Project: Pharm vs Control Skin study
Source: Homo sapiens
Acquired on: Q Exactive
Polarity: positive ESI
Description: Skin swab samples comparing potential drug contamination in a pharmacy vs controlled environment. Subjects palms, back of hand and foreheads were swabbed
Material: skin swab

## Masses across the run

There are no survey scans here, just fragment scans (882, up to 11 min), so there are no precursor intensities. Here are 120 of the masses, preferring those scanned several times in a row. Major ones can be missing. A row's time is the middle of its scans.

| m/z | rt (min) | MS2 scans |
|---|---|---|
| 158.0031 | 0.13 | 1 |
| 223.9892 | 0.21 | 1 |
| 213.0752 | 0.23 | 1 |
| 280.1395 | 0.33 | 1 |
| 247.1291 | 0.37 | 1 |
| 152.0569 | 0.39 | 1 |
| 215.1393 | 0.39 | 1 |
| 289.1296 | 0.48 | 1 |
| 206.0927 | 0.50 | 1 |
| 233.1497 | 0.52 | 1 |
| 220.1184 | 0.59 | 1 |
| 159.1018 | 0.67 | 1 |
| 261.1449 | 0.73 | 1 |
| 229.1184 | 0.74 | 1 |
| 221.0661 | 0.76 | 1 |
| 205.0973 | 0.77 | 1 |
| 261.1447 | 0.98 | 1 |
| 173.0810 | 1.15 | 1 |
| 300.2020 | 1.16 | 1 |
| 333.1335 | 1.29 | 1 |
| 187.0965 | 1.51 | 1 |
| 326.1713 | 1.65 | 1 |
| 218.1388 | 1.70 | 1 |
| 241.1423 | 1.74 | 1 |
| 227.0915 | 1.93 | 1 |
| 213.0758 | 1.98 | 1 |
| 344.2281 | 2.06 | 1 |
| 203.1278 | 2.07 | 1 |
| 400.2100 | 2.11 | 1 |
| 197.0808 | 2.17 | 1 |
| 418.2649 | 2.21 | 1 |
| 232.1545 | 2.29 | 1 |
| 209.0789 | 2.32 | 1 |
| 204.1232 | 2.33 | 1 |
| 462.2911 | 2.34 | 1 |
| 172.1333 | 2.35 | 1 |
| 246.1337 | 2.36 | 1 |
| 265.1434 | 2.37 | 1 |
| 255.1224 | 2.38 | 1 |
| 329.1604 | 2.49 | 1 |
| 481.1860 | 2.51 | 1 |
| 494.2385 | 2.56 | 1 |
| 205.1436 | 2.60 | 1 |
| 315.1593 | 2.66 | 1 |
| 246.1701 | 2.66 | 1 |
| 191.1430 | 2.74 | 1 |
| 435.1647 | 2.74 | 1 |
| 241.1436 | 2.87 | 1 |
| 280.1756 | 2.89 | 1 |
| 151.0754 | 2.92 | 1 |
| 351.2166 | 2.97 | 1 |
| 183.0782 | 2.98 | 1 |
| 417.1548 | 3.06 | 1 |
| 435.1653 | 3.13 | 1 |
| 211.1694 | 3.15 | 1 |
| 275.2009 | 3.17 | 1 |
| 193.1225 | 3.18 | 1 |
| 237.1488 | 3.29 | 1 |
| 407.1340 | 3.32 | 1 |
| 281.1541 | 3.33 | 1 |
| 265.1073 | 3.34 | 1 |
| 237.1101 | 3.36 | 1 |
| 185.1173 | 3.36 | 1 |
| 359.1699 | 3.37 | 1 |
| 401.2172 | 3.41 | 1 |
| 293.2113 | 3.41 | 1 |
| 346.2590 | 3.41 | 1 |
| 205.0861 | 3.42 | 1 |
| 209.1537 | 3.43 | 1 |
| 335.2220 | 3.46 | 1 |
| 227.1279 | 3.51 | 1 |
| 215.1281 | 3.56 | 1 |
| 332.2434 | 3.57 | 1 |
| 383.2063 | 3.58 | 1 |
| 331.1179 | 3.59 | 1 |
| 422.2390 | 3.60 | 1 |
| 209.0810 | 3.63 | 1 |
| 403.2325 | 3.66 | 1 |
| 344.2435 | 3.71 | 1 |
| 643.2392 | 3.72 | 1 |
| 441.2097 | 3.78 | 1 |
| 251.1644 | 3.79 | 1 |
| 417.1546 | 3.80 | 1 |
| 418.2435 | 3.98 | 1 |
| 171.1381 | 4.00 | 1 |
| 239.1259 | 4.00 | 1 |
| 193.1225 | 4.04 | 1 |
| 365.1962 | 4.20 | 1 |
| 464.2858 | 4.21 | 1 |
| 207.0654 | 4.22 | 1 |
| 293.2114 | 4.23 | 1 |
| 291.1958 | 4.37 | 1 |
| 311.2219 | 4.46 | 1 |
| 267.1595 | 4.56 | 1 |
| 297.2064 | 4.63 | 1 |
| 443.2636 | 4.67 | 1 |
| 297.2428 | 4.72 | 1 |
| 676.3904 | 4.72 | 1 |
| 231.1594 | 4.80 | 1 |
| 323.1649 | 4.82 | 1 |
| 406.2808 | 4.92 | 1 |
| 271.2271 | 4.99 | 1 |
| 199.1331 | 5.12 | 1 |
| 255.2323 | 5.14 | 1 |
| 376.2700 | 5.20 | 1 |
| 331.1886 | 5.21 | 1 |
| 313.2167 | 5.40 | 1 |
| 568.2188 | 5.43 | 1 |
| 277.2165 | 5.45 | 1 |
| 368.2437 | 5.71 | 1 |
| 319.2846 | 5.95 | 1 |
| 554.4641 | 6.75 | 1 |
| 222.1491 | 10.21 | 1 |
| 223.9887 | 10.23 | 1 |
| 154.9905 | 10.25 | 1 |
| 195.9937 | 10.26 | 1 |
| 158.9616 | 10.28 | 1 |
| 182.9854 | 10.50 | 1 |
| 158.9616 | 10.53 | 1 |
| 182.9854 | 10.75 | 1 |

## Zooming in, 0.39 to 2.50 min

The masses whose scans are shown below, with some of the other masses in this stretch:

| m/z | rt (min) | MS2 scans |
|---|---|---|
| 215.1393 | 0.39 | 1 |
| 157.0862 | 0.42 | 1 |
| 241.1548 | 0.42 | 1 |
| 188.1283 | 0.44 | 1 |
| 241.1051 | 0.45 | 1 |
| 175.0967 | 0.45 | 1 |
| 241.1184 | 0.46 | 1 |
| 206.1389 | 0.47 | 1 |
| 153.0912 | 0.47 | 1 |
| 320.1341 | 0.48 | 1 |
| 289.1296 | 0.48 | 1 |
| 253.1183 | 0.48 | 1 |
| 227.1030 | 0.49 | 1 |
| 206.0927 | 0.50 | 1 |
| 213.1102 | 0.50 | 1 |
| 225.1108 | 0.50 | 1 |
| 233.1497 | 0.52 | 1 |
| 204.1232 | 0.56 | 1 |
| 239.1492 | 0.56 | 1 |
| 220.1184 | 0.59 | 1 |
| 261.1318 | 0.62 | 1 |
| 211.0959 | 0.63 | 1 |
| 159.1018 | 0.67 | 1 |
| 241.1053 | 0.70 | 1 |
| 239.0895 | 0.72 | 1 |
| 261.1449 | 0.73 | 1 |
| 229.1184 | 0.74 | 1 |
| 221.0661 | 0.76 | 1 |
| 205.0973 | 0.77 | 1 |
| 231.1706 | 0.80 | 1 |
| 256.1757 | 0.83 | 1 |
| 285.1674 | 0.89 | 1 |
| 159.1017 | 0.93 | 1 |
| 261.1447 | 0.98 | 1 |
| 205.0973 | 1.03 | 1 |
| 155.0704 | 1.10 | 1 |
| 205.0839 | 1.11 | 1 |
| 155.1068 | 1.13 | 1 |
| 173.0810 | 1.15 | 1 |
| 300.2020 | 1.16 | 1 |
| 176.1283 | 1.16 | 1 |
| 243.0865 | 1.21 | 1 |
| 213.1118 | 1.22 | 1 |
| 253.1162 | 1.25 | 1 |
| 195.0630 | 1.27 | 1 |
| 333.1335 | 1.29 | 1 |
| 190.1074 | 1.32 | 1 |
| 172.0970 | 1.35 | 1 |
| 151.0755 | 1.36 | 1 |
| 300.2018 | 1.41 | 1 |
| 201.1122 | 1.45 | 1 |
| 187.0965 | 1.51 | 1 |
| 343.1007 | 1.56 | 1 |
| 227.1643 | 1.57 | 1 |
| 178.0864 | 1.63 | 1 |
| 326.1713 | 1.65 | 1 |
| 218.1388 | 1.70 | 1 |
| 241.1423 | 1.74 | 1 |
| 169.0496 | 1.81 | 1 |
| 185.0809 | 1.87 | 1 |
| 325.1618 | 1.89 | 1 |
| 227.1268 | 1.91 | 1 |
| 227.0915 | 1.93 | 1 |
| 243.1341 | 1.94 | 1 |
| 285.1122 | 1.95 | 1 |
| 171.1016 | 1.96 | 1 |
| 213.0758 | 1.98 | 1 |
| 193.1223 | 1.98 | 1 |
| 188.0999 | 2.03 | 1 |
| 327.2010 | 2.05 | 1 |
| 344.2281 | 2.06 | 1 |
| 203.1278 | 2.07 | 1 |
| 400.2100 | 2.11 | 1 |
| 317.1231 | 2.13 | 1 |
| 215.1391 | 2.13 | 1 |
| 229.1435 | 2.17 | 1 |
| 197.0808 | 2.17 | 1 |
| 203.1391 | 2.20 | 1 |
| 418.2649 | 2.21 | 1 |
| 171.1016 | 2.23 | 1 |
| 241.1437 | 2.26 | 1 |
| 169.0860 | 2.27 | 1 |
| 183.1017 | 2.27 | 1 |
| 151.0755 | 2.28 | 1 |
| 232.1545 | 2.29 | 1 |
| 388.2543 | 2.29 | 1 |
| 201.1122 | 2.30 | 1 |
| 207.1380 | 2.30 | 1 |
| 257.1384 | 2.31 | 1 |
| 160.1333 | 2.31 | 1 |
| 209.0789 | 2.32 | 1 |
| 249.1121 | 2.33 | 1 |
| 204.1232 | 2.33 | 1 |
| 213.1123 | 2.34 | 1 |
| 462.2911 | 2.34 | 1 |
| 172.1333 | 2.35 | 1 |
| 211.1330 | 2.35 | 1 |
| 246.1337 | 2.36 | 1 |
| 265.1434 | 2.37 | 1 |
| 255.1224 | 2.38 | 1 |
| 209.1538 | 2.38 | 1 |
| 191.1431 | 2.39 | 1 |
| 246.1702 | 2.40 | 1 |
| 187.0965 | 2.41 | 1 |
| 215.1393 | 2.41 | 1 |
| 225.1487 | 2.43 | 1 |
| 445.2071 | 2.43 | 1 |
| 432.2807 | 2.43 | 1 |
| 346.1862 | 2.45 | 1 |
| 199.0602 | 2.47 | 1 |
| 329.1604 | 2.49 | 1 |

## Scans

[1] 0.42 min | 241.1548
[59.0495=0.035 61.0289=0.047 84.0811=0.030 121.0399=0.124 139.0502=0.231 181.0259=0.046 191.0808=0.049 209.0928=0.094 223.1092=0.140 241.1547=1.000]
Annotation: Best ion formula, uncertain: C12H21N2O3+.
Peak assignments: 241.1547: precursor | 139.0502: C6H7N2O2+ | 121.0399: C6H5N2O+ | 84.0811: C5H10N+ | 61.0289: C2H5O2+ | 59.0495: C3H7O+

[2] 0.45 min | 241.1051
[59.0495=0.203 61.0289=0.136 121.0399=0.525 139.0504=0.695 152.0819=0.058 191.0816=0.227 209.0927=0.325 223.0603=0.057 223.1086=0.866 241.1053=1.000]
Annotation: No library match. No confident formula. Small ions: 152.0819 C7H10N3O+, 61.0289 C2H5O2+, 59.0495 C3H7O+.

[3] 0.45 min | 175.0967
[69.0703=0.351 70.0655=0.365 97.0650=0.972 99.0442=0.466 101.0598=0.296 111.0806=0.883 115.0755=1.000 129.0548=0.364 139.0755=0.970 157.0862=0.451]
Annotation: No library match. No confident formula. Precursor loses H2O to 157.0862, 2 H2O to 139.0755, C2H4O2 to 115.0755, CH2O2 + H2O to 111.0806. Small ions: 157.0862 C8H13O3+, 129.0548 C6H9O3+, 115.0755 C6H11O2+, 111.0806 C7H11O+, 101.0598 C5H9O2+, 99.0442 C5H7O2+, 97.0650 C6H9O+, 70.0655 C4H8N+, 69.0703 C5H9+. Often a marker: 70.0655 (proline immonium); isomers are possible.

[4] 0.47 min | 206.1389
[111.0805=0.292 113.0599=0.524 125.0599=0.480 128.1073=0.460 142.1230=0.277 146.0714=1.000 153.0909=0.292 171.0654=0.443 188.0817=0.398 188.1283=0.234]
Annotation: Ion C9H20NO4+, likely [M+H]+ of C9H19NO4; structure open.
Peak assignments: 188.1283: C9H18NO3+ | 153.0909: C9H13O2+ | 142.1230: C8H16NO+ | 128.1073: C7H14NO+ | 125.0599: C7H9O2+ | 113.0599: C6H9O2+ | 111.0805: C7H11O+
Possible structures for C9H19NO4 [M+H]+ (probability): CC(C)CC(NC(C)C(O)O)C(=O)O 7% | CCC(C)C(NC(C)C(O)O)C(=O)O 6% | not listed 87%

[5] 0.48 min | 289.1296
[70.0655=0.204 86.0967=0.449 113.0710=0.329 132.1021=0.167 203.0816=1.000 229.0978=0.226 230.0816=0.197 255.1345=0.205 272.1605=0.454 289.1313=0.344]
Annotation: Ion C14H17N4O3+, likely [M+H]+ of C14H16N4O3; structure open. A better scan would help confirm this.
Peak assignments: 289.1313: precursor | 230.0816: C13H12NO3+ | 229.0978: C13H13N2O2+ | 203.0816: C11H11N2O2+ | 113.0710: C5H9N2O+ | 86.0967: C5H12N+ | 70.0655: C4H8N+

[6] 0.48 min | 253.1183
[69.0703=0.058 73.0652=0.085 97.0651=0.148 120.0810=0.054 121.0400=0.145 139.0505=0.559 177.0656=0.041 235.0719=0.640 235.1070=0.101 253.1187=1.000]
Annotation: Ion C12H17N2O4+, likely [M+H]+ of C12H16N2O4; structure open.
Peak assignments: 253.1187: precursor | 235.1070: C12H15N2O3+ | 177.0656: C9H9N2O2+ | 139.0505: C6H7N2O2+ | 121.0400: C6H5N2O+ | 120.0810: C8H10N+ | 97.0651: C6H9O+ | 73.0652: C4H9O+ | 69.0703: C5H9+

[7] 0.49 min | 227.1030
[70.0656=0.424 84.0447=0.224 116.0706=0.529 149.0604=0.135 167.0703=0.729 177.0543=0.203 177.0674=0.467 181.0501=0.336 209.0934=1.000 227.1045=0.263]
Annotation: Ion C10H15N2O4+, likely [M+H]+ of C10H14N2O4; structure open. Likely class: Carboxylic acids and derivatives.
Peak assignments: 227.1045: precursor | 181.0501: C9H9O4+ | 167.0703: C9H11O3+ | 149.0604: C9H9O2+ | 116.0706: C5H10NO2+ | 84.0447: C4H6NO+ | 70.0656: C4H8N+
Possible structures for C10H14N2O4 [M+H]+ (probability): PyroGlu-Pro, O=C1CCC(C(=O)N2CCCC2C(=O)O)N1 16% | not listed 84%

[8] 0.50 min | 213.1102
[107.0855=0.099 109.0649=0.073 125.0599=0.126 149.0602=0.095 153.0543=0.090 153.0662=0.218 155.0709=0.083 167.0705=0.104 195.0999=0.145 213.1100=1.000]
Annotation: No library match. No confident formula. Precursor loses H2O to 195.0999. Small ions: 167.0705 C9H11O3+, 155.0709 C8H11O3+, 153.0662 C7H9N2O2+, 107.0855 C8H11+.

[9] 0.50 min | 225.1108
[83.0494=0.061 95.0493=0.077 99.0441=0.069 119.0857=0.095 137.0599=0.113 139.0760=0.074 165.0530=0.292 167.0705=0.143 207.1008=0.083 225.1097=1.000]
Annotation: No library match. No confident formula. Precursor loses H2O to 207.1008. Small ions: 167.0705 C9H11O3+, 137.0599 C8H9O2+, 119.0857 C9H11+, 99.0441 C5H7O2+, 95.0493 C6H7O+, 83.0494 C5H7O+.

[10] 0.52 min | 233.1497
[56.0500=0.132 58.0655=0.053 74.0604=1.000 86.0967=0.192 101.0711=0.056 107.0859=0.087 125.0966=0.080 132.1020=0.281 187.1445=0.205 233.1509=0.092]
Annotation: Ion C10H21N2O4+, likely [M+H]+ of C10H20N2O4; structure open.
Peak assignments: 233.1509: precursor | 187.1445: C9H19N2O2+ | 132.1020: C6H14NO2+ | 125.0966: C8H13O+ | 107.0859: C8H11+ | 101.0711: C4H9N2O+ | 86.0967: C5H12N+ | 74.0604: C3H8NO+ | 58.0655: C3H8N+ | 56.0500: C3H6N+

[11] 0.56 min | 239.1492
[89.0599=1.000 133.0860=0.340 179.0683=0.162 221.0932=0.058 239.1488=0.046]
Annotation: [M+H]+ of C10H22O6, probably pentaethylene glycol, OCCOCCOCCOCCOCCO.
Peak assignments: 239.1488: precursor | 133.0860: C6H13O3+ (*CCOCCOCCO) | 89.0599: C4H9O2+ (*CCOCCO)
Possible structures for C10H22O6 [M+H]+ (probability): pentaethylene glycol, OCCOCCOCCOCCOCCO 82% | not listed 18%

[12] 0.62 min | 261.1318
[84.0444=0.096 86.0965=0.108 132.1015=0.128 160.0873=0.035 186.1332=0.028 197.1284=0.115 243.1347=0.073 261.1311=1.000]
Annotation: Elutes with scan 11, and the two masses fit one molecule, C10H22O6, as [M+H]+ there and [M+Na]+ here. Going by this scan only: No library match. No confident formula. Small ions: 86.0965 C5H12N+, 84.0444 C4H6NO+. Often a marker: 86.0965 (leucine or isoleucine immonium), 84.0444 (glutamate or glutamine fragment); isomers are possible.

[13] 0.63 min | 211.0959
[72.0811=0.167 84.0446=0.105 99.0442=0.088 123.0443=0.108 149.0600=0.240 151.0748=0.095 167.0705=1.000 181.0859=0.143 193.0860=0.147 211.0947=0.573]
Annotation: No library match. No confident formula. Precursor loses H2O to 193.0860, CH2O to 181.0859. Small ions: 167.0705 C9H11O3+, 123.0443 C7H7O2+, 99.0442 C5H7O2+, 72.0811 C4H10N+.

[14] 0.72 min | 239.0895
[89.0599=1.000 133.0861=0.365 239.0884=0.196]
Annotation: Ion C10H16NaO5+, likely [M+Na]+ of C10H16O5; structure open. A better scan would help confirm this.
Peak assignments: 239.0884: precursor | 133.0861: C6H13O3+ | 89.0599: C4H9O2+

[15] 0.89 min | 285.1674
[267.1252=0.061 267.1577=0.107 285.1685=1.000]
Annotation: Best ion formula, uncertain: C13H26NaO5+.
Peak assignments: 285.1685: precursor | 267.1577: C13H24NaO4+

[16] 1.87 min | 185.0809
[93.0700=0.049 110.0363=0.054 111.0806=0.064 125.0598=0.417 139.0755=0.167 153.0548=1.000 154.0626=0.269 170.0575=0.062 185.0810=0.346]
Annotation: [M+H]+, C9H12O4, COc1cc(O)cc(OC)c1OC, 3,4,5-Trimethoxyphenol [level 2]. Compound class: Phenols.
Peak assignments: 185.0810: precursor | 154.0626: C8H10O3+• | 153.0548: C8H9O3+ | 125.0598: C7H9O2+

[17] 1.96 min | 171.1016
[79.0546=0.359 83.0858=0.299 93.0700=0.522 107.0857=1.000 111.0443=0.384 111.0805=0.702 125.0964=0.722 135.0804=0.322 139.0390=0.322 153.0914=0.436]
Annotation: Level 3: related to the [M+H-H2O]+ ion of 3-hydroxy-4-decenoic acid, CCCCCC=CC(O)CC(=O)O, with +O -CH2 (+1.9793 Da). Ion formula C9H15O3+. The formula is firmer than the structure.
Peak assignments: 153.0914: C9H13O2+ | 135.0804: C9H11O+ | 125.0964: C8H13O+ | 111.0805: C7H11O+ | 111.0443: C6H7O2+ | 107.0857: C8H11+ | 93.0700: C7H9+ | 83.0858: C6H11+ | 79.0546: C6H7+

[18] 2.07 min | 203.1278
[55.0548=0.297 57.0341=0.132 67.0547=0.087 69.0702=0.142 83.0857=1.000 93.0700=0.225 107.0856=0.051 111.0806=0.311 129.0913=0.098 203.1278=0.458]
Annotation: Ion formula C10H19O4+; adduct and structure open.
Peak assignments: 203.1278: precursor | 129.0913: C7H13O2+ | 111.0806: C7H11O+ | 107.0856: C8H11+ | 93.0700: C7H9+ | 83.0857: C6H11+ | 69.0702: C5H9+ | 67.0547: C5H7+ | 57.0341: C3H5O+ | 55.0548: C4H7+
Possible structures (probability): O=C(CCCCCCO)OCC(O)CO as [M+H-H2O]+ (in silico) 11% | 2,3-dihydroxypropyl hept-4-enoate, CCC=CCCC(=O)OCC(O)CO as [M+H]+ 4% | not listed 85%

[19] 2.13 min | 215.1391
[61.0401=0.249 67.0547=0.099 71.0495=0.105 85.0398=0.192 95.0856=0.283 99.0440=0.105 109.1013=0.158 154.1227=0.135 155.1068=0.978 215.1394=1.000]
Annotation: Ion C10H19N2O3+, likely [M+H]+ of C10H18N2O3; structure open.
Peak assignments: 215.1394: precursor | 155.1068: C9H15O2+ | 154.1227: C9H16NO+ | 109.1013: C8H13+ | 99.0440: C5H7O2+ | 95.0856: C7H11+ | 85.0398: C3H5N2O+ | 71.0495: C4H7O+ | 67.0547: C5H7+
Possible structures for C10H18N2O3 [M+H]+ (probability): Dethiobiotin, CC1NC(=O)NC1CCCCCC(=O)O 33% | not listed 67%

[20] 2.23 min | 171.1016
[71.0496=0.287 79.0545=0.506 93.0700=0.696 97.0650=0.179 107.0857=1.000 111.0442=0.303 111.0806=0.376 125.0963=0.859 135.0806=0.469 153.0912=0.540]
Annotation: Ion formula C9H15O3+; adduct and structure open.
Peak assignments: 153.0912: C9H13O2+ | 135.0806: C9H11O+ | 125.0963: C8H13O+ | 111.0806: C7H11O+ | 111.0442: C6H7O2+ | 107.0857: C8H11+ | 97.0650: C6H9O+ | 93.0700: C7H9+ | 79.0545: C6H7+ | 71.0496: C4H7O+

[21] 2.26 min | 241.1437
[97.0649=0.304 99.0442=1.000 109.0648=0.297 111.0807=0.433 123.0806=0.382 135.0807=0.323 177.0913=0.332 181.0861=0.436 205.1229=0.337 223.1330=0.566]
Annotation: Ion formula C13H21O4+; adduct and structure open.
Peak assignments: 223.1330: C13H19O3+ | 205.1229: C13H17O2+ | 181.0861: C10H13O3+ | 177.0913: C11H13O2+ | 135.0807: C9H11O+ | 111.0807: C7H11O+ | 109.0648: C7H9O+ | 99.0442: C5H7O2+ | 97.0649: C6H9O+
Possible structures for C13H20O4 [M+H]+ (probability): tridecane-2,5,8,11-tetrone, CCC(=O)CCC(=O)CCC(=O)CCC(C)=O 10% | tridecane-2,5,8,12-tetrone, CC(=O)CCCC(=O)CCC(=O)CCC(C)=O 6% | tridecane-2,5,9,12-tetrone, CC(=O)CCC(=O)CCCC(=O)CCC(C)=O 6% | not listed 78%

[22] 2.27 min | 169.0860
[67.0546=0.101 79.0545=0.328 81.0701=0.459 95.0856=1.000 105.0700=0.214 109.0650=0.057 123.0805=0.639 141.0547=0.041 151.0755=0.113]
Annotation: Ion formula C9H13O3+; adduct and structure open.
Peak assignments: 151.0755: C9H11O2+ | 141.0547: C7H9O3+ | 109.0650: C7H9O+ | 105.0700: C8H9+ | 95.0856: C7H11+ | 81.0701: C6H9+ | 79.0545: C6H7+ | 67.0546: C5H7+

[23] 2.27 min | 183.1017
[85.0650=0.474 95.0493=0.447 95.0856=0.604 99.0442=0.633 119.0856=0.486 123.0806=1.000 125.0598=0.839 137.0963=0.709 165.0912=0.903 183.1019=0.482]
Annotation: Ion formula C10H15O3+; adduct and structure open.
Peak assignments: 183.1019: precursor | 165.0912: C10H13O2+ | 137.0963: C9H13O+ | 125.0598: C7H9O2+ | 119.0856: C9H11+ | 99.0442: C5H7O2+ | 95.0856: C7H11+ | 95.0493: C6H7O+ | 85.0650: C5H9O+

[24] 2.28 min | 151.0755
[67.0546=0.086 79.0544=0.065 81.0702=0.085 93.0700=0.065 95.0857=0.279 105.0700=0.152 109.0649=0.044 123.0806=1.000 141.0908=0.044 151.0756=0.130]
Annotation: Ion formula C9H11O2+; adduct and structure open.
Peak assignments: 151.0756: precursor | 109.0649: C7H9O+ | 105.0700: C8H9+ | 95.0857: C7H11+ | 93.0700: C7H9+ | 81.0702: C6H9+ | 79.0544: C6H7+ | 67.0546: C5H7+

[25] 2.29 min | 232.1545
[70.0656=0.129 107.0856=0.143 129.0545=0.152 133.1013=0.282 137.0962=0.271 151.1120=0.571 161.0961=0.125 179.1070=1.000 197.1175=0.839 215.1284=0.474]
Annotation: Ion formula C11H22NO4+; adduct and structure open.
Peak assignments: 215.1284: C11H19O4+ | 197.1175: C11H17O3+ | 179.1070: C11H15O2+ | 161.0961: C11H13O+ | 151.1120: C10H15O+ | 137.0962: C9H13O+ | 133.1013: C10H13+ | 129.0545: C6H9O3+ | 107.0856: C8H11+

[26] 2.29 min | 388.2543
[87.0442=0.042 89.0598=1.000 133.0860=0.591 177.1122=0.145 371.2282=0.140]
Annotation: C16H34O9, seen as [M+NH4]+; assigned to Octaethylene glycol, OCCOCCOCCOCCOCCOCCOCCOCCO. Likely class: Organooxygen compounds.
Peak assignments: 371.2282: C16H35O9+ | 177.1122: C8H17O4+ (*CCOCCOCCOCCO) | 133.0860: C6H13O3+ (*CCOCCOCCO) | 89.0598: C4H9O2+ (*CCOCCO) | 87.0442: C4H7O2+
Possible structures for C16H34O9 [M+NH4]+ (probability): Octaethylene glycol, OCCOCCOCCOCCOCCOCCOCCOCCO 90% | not listed 10%

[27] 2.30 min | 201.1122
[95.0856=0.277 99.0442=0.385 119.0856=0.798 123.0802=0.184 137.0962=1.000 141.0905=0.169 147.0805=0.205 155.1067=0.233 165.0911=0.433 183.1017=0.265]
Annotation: Ion formula C10H17O4+; adduct and structure open.
Peak assignments: 183.1017: C10H15O3+ | 165.0911: C10H13O2+ | 155.1067: C9H15O2+ | 147.0805: C10H11O+ | 141.0905: C8H13O2+ | 137.0962: C9H13O+ | 119.0856: C9H11+ | 99.0442: C5H7O2+ | 95.0856: C7H11+

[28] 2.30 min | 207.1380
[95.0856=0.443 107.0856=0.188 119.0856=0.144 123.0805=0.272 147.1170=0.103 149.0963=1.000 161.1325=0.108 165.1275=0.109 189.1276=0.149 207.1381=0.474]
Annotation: Ion formula C13H19O2+; adduct and structure open.
Peak assignments: 207.1381: precursor | 189.1276: C13H17O+ | 165.1275: C11H17O+ | 161.1325: C12H17+ | 149.0963: C10H13O+ | 147.1170: C11H15+ | 119.0856: C9H11+ | 107.0856: C8H11+ | 95.0856: C7H11+

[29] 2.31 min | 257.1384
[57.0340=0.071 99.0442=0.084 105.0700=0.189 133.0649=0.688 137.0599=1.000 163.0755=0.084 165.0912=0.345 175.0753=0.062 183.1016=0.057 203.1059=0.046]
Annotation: Ion C13H21O5+, likely [M+H]+ of C13H20O5; structure open.
Peak assignments: 203.1059: C13H15O2+ | 183.1016: C10H15O3+ | 175.0753: C11H11O2+ | 165.0912: C10H13O2+ | 163.0755: C10H11O2+ | 137.0599: C8H9O2+ | 133.0649: C9H9O+ | 105.0700: C8H9+ | 99.0442: C5H7O2+ | 57.0340: C3H5O+
Possible structures for C13H20O5 [M+H]+ (probability): 2-[4-(3-Hydroxypropyl)-2-methoxyphenoxy]-1,3-propanediol, COc1cc(CCCO)ccc1OC(CO)CO 18% | not listed 82%

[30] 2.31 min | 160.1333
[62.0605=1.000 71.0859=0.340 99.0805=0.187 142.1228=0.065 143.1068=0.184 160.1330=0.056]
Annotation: Ion formula C8H18NO2+; adduct and structure open. Likely class: Organonitrogen compounds.
Peak assignments: 160.1330: precursor | 143.1068: C8H15O2+ | 142.1228: C8H16NO+ | 99.0805: C6H11O+ | 71.0859: C5H11+ | 62.0605: C2H8NO+

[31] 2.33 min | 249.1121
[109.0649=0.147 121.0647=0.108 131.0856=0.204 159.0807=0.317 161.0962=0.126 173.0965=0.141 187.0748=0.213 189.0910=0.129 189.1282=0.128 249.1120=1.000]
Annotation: Ion formula C14H17O4+; adduct and structure open.
Peak assignments: 249.1120: precursor | 189.0910: C12H13O2+ | 187.0748: C12H11O2+ | 173.0965: C12H13O+ | 161.0962: C11H13O+ | 159.0807: C11H11O+ | 131.0856: C10H11+ | 121.0647: C8H9O+ | 109.0649: C7H9O+

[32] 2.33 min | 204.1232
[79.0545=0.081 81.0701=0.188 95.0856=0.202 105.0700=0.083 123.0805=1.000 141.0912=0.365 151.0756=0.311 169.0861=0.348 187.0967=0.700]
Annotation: Ion formula C9H18NO4+; adduct and structure open.
Peak assignments: 187.0967: C9H15O4+ | 169.0861: C9H13O3+ | 151.0756: C9H11O2+ | 141.0912: C8H13O2+ | 105.0700: C8H9+ | 95.0856: C7H11+ | 81.0701: C6H9+ | 79.0545: C6H7+

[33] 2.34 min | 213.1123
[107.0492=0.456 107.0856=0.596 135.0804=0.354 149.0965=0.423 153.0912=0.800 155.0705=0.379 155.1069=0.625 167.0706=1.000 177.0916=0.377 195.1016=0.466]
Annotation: Ion formula C11H17O4+; adduct and structure open.
Peak assignments: 195.1016: C11H15O3+ | 177.0916: C11H13O2+ | 167.0706: C9H11O3+ | 155.1069: C9H15O2+ | 155.0705: C8H11O3+ | 153.0912: C9H13O2+ | 149.0965: C10H13O+ | 135.0804: C9H11O+ | 107.0856: C8H11+ | 107.0492: C7H7O+

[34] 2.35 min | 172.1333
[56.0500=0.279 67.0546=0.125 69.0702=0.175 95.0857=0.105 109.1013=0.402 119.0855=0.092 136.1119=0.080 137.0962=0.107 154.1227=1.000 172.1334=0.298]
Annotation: Ion C9H18NO2+, likely [M+H]+ of C9H17NO2; structure open.
Peak assignments: 172.1334: precursor | 154.1227: C9H16NO+ | 137.0962: C9H13O+ | 136.1119: C9H14N+ | 119.0855: C9H11+ | 109.1013: C8H13+ | 95.0857: C7H11+ | 69.0702: C5H9+ | 67.0546: C5H7+ | 56.0500: C3H6N+

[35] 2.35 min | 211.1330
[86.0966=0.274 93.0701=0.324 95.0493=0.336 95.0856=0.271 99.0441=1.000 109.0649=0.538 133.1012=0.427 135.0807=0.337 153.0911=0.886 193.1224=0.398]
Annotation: Formula only (level 4): ion C12H19O3+; adduct uncertain.
Peak assignments: 193.1224: C12H17O2+ | 153.0911: C9H13O2+ | 135.0807: C9H11O+ | 133.1012: C10H13+ | 109.0649: C7H9O+ | 99.0441: C5H7O2+ | 95.0856: C7H11+ | 95.0493: C6H7O+ | 93.0701: C7H9+

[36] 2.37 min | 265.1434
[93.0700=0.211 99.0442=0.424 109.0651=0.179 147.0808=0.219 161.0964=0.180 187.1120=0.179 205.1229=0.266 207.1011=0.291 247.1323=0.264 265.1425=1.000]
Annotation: Ion formula C15H21O4+; adduct and structure open.
Peak assignments: 265.1425: precursor | 247.1323: C15H19O3+ | 207.1011: C12H15O3+ | 205.1229: C13H17O2+ | 187.1120: C13H15O+ | 161.0964: C11H13O+ | 147.0808: C10H11O+ | 109.0651: C7H9O+ | 99.0442: C5H7O2+ | 93.0700: C7H9+
Possible structures (probability): artemisinin, CC1CCC2C(C)C(=O)OC3OC4(C)CCC1C32OO4 as [M+H-H2O]+ 8% | 3-Deoxy-11,13-dihydroisosecotanapartholide, CC(=O)CCC1C(C)C(=O)OC1C1=C(C)CCC1=O as [M+H]+ 3% | not listed 89%

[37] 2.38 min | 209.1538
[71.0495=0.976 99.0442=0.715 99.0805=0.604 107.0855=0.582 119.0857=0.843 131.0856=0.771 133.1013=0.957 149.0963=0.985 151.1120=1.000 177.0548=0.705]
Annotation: Ion formula C13H21O2+; adduct and structure open.
Peak assignments: 151.1120: C10H15O+ | 149.0963: C10H13O+ | 133.1013: C10H13+ | 131.0856: C10H11+ | 119.0857: C9H11+ | 107.0855: C8H11+ | 99.0805: C6H11O+ | 99.0442: C5H7O2+ | 71.0495: C4H7O+

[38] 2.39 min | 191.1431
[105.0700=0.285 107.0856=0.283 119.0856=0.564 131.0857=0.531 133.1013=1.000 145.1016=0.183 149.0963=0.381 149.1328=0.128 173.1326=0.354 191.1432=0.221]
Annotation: Ion formula C13H19O+; adduct and structure open.
Peak assignments: 191.1432: precursor | 173.1326: C13H17+ | 149.1328: C11H17+ | 149.0963: C10H13O+ | 145.1016: C11H13+ | 133.1013: C10H13+ | 131.0857: C10H11+ | 119.0856: C9H11+ | 107.0856: C8H11+ | 105.0700: C8H9+

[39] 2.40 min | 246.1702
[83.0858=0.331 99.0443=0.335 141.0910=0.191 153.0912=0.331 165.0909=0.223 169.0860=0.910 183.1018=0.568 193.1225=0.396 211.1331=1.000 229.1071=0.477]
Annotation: Ion C12H24NO4+, likely [M+NH4]+ of C12H20O4; structure open.
Peak assignments: 211.1331: C12H19O3+ | 193.1225: C12H17O2+ | 183.1018: C10H15O3+ | 169.0860: C9H13O3+ | 165.0909: C10H13O2+ | 153.0912: C9H13O2+ | 141.0910: C8H13O2+ | 99.0443: C5H7O2+ | 83.0858: C6H11+

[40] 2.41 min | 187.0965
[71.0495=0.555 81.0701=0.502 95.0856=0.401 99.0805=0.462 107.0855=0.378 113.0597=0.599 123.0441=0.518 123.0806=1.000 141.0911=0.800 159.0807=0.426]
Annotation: Ion formula C9H15O4+; adduct and structure open.
Peak assignments: 141.0911: C8H13O2+ | 123.0441: C7H7O2+ | 113.0597: C6H9O2+ | 107.0855: C8H11+ | 99.0805: C6H11O+ | 95.0856: C7H11+ | 81.0701: C6H9+ | 71.0495: C4H7O+

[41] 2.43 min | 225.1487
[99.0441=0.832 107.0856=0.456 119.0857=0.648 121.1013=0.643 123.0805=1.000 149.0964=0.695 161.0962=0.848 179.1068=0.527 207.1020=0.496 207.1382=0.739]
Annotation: Ion formula C13H21O3+; adduct and structure open.
Peak assignments: 207.1382: C13H19O2+ | 179.1068: C11H15O2+ | 161.0962: C11H13O+ | 149.0964: C10H13O+ | 121.1013: C9H13+ | 119.0857: C9H11+ | 107.0856: C8H11+ | 99.0441: C5H7O2+

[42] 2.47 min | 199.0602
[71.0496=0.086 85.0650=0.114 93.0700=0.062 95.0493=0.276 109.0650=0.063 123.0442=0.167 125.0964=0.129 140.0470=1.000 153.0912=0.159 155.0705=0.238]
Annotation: Ion C9H11O5+, likely [M+H]+ of C9H10O5; structure open. Likely class: Benzene and substituted derivatives.
Peak assignments: 155.0705: C8H11O3+ | 140.0470: C7H8O3+• | 123.0442: C7H7O2+ | 109.0650: C7H9O+ | 95.0493: C6H7O+ | 93.0700: C7H9+ | 85.0650: C5H9O+ | 71.0496: C4H7O+

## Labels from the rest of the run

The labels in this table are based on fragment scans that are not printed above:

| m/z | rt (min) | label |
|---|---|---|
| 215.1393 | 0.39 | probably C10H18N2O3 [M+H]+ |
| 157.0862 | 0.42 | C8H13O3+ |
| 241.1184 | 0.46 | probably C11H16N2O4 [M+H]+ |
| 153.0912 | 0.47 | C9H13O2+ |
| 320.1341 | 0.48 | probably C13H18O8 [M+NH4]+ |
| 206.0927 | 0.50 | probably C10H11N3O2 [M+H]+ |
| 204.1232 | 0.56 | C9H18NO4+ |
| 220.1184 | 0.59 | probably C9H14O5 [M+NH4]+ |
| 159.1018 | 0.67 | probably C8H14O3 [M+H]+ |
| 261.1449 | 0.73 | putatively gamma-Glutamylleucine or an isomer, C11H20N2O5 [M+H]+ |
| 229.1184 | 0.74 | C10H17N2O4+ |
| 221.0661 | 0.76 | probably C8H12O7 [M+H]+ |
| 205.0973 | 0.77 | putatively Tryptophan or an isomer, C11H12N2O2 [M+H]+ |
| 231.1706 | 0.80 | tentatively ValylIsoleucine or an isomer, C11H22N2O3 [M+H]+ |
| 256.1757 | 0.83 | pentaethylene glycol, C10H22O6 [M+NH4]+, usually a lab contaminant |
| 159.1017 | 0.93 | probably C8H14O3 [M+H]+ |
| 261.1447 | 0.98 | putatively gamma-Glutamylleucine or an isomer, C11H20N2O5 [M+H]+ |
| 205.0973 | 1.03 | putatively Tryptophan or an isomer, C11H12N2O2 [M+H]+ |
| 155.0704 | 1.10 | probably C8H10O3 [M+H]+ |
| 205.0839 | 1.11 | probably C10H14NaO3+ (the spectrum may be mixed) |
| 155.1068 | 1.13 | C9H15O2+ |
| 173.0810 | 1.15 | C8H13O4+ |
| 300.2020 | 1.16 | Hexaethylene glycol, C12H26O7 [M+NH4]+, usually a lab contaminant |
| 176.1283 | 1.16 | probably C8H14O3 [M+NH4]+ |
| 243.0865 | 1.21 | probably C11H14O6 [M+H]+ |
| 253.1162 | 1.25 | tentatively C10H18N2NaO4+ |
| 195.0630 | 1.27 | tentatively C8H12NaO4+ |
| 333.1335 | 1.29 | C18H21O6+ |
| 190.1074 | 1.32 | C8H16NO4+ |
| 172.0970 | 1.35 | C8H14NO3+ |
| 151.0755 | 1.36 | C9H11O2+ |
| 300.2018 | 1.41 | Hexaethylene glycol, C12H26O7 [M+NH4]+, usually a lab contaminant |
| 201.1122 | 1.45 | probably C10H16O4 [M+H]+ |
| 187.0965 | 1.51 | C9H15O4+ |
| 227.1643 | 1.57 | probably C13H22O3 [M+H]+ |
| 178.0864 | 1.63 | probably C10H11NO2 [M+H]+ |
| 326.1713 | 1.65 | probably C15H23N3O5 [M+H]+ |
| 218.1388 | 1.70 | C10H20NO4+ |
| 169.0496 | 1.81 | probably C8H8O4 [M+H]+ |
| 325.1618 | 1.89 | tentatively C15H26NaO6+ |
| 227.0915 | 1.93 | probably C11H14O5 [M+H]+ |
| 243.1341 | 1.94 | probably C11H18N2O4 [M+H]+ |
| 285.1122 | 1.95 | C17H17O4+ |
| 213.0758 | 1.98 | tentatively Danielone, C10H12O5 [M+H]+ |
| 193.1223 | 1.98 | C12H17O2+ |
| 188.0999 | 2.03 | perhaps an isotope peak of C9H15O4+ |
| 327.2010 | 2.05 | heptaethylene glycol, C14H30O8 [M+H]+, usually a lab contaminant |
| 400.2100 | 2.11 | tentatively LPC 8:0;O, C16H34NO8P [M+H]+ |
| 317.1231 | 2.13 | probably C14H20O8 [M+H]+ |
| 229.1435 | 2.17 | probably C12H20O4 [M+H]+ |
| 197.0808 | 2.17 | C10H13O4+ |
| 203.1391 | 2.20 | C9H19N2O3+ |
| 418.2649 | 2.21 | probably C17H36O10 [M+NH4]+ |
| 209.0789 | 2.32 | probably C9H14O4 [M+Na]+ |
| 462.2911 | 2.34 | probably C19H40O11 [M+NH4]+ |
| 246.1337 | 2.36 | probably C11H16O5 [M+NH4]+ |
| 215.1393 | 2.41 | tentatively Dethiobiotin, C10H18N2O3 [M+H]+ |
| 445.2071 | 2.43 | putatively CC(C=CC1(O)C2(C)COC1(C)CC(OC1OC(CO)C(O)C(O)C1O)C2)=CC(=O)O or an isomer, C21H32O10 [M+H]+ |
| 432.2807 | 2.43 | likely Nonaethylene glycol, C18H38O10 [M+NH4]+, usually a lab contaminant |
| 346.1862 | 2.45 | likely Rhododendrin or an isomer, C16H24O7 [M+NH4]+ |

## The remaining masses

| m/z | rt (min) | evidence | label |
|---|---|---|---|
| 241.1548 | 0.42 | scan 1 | tentatively C12H21N2O3+ |
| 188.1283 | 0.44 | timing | probably [M+H-H2O]+ of the molecule that gives 206.1389 (C9H19NO4) |
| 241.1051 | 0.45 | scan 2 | no label |
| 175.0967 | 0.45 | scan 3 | no label |
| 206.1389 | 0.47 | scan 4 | probably C9H19NO4 [M+H]+ |
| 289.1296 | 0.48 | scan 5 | probably C14H16N4O3 [M+H]+ |
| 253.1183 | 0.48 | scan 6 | probably C12H16N2O4 [M+H]+ |
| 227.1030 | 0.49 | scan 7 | probably C10H14N2O4 [M+H]+ |
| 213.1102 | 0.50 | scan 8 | no label |
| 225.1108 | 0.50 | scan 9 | no label |
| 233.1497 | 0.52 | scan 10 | probably C10H20N2O4 [M+H]+ |
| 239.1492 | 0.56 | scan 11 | likely pentaethylene glycol, C10H22O6 [M+H]+, usually a lab contaminant |
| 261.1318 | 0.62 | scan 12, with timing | probably [M+Na]+ of the molecule that gives 239.1492 (likely pentaethylene glycol), usually a lab contaminant |
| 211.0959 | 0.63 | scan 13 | no label |
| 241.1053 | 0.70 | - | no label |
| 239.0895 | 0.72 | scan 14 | probably C10H16O5 [M+Na]+ |
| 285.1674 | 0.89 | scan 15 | tentatively C13H26NaO5+ |
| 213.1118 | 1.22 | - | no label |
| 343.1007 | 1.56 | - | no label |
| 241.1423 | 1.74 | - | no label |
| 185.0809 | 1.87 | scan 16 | putatively 3,4,5-Trimethoxyphenol, C9H12O4 [M+H]+ |
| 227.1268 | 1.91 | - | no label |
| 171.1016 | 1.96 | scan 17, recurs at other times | C9H15O3+ (perhaps background, or a peak's tail) |
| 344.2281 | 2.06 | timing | probably [M+NH4]+ of the molecule that gives 327.2010 (heptaethylene glycol), usually a lab contaminant |
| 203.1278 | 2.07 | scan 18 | C10H19O4+ |
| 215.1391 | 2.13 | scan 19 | probably C10H18N2O3 [M+H]+ |
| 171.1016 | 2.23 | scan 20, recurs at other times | C9H15O3+ (perhaps background, or a peak's tail) |
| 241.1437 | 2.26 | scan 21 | C13H21O4+ |
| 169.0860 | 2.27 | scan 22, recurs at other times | C9H13O3+ (perhaps background, or a peak's tail) |
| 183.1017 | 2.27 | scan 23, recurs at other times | C10H15O3+ (perhaps background, or a peak's tail) |
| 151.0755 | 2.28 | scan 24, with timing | probably [M+H-2H2O]+ of the molecule that gives 209.0789 (C9H14O4) |
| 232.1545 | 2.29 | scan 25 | C11H22NO4+ |
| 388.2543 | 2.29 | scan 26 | Octaethylene glycol, C16H34O9 [M+NH4]+, usually a lab contaminant |
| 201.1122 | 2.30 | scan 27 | C10H17O4+ |
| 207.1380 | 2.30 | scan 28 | C13H19O2+ |
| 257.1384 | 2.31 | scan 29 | probably C13H20O5 [M+H]+ |
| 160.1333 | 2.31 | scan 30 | C8H18NO2+ |
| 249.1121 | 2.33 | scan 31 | C14H17O4+ |
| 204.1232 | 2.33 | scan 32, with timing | probably [M+NH4]+ of the molecule that gives 209.0789 (C9H14O4) |
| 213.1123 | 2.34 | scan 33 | C11H17O4+ |
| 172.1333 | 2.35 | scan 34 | probably C9H17NO2 [M+H]+ |
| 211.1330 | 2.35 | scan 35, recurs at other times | C12H19O3+ (perhaps background, or a peak's tail) |
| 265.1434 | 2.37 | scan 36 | C15H21O4+ |
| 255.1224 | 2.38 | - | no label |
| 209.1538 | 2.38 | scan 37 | C13H21O2+ |
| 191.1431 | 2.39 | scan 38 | C13H19O+ |
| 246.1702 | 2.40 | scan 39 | probably C12H20O4 [M+NH4]+ |
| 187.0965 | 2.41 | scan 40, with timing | probably [M+H]+ of the molecule that gives 209.0789 (C9H14O4) |
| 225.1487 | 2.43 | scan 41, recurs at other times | C13H21O3+ (perhaps background, or a peak's tail) |
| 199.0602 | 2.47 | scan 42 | probably C9H10O5 [M+H]+ |
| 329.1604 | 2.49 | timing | probably [M+H]+ of the molecule that gives 346.1862 (likely Rhododendrin or an isomer) |

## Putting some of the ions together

- At 0.47 min, 2 masses probably come from one molecule, C9H19NO4: 206.1389 [M+H]+ and 188.1283 [M+H-H2O]+.
- At 0.56 min, 2 masses probably come from one molecule, likely pentaethylene glycol (C10H22O6), usually a lab contaminant: 239.1492 [M+H]+ and 261.1318 [M+Na]+.
- At 2.05 min, 2 masses probably come from one molecule, heptaethylene glycol (C14H30O8), usually a lab contaminant: 327.2010 [M+H]+ and 344.2281 [M+NH4]+.
- At 2.32 min, 4 masses probably come from one molecule, C9H14O4: 209.0789 [M+Na]+, 187.0965 [M+H]+, 204.1232 [M+NH4]+ and 151.0755 [M+H-2H2O]+.
- At 2.45 min, 2 masses probably come from one molecule, likely Rhododendrin or an isomer (C16H24O7): 346.1862 [M+NH4]+ and 329.1604 [M+H]+.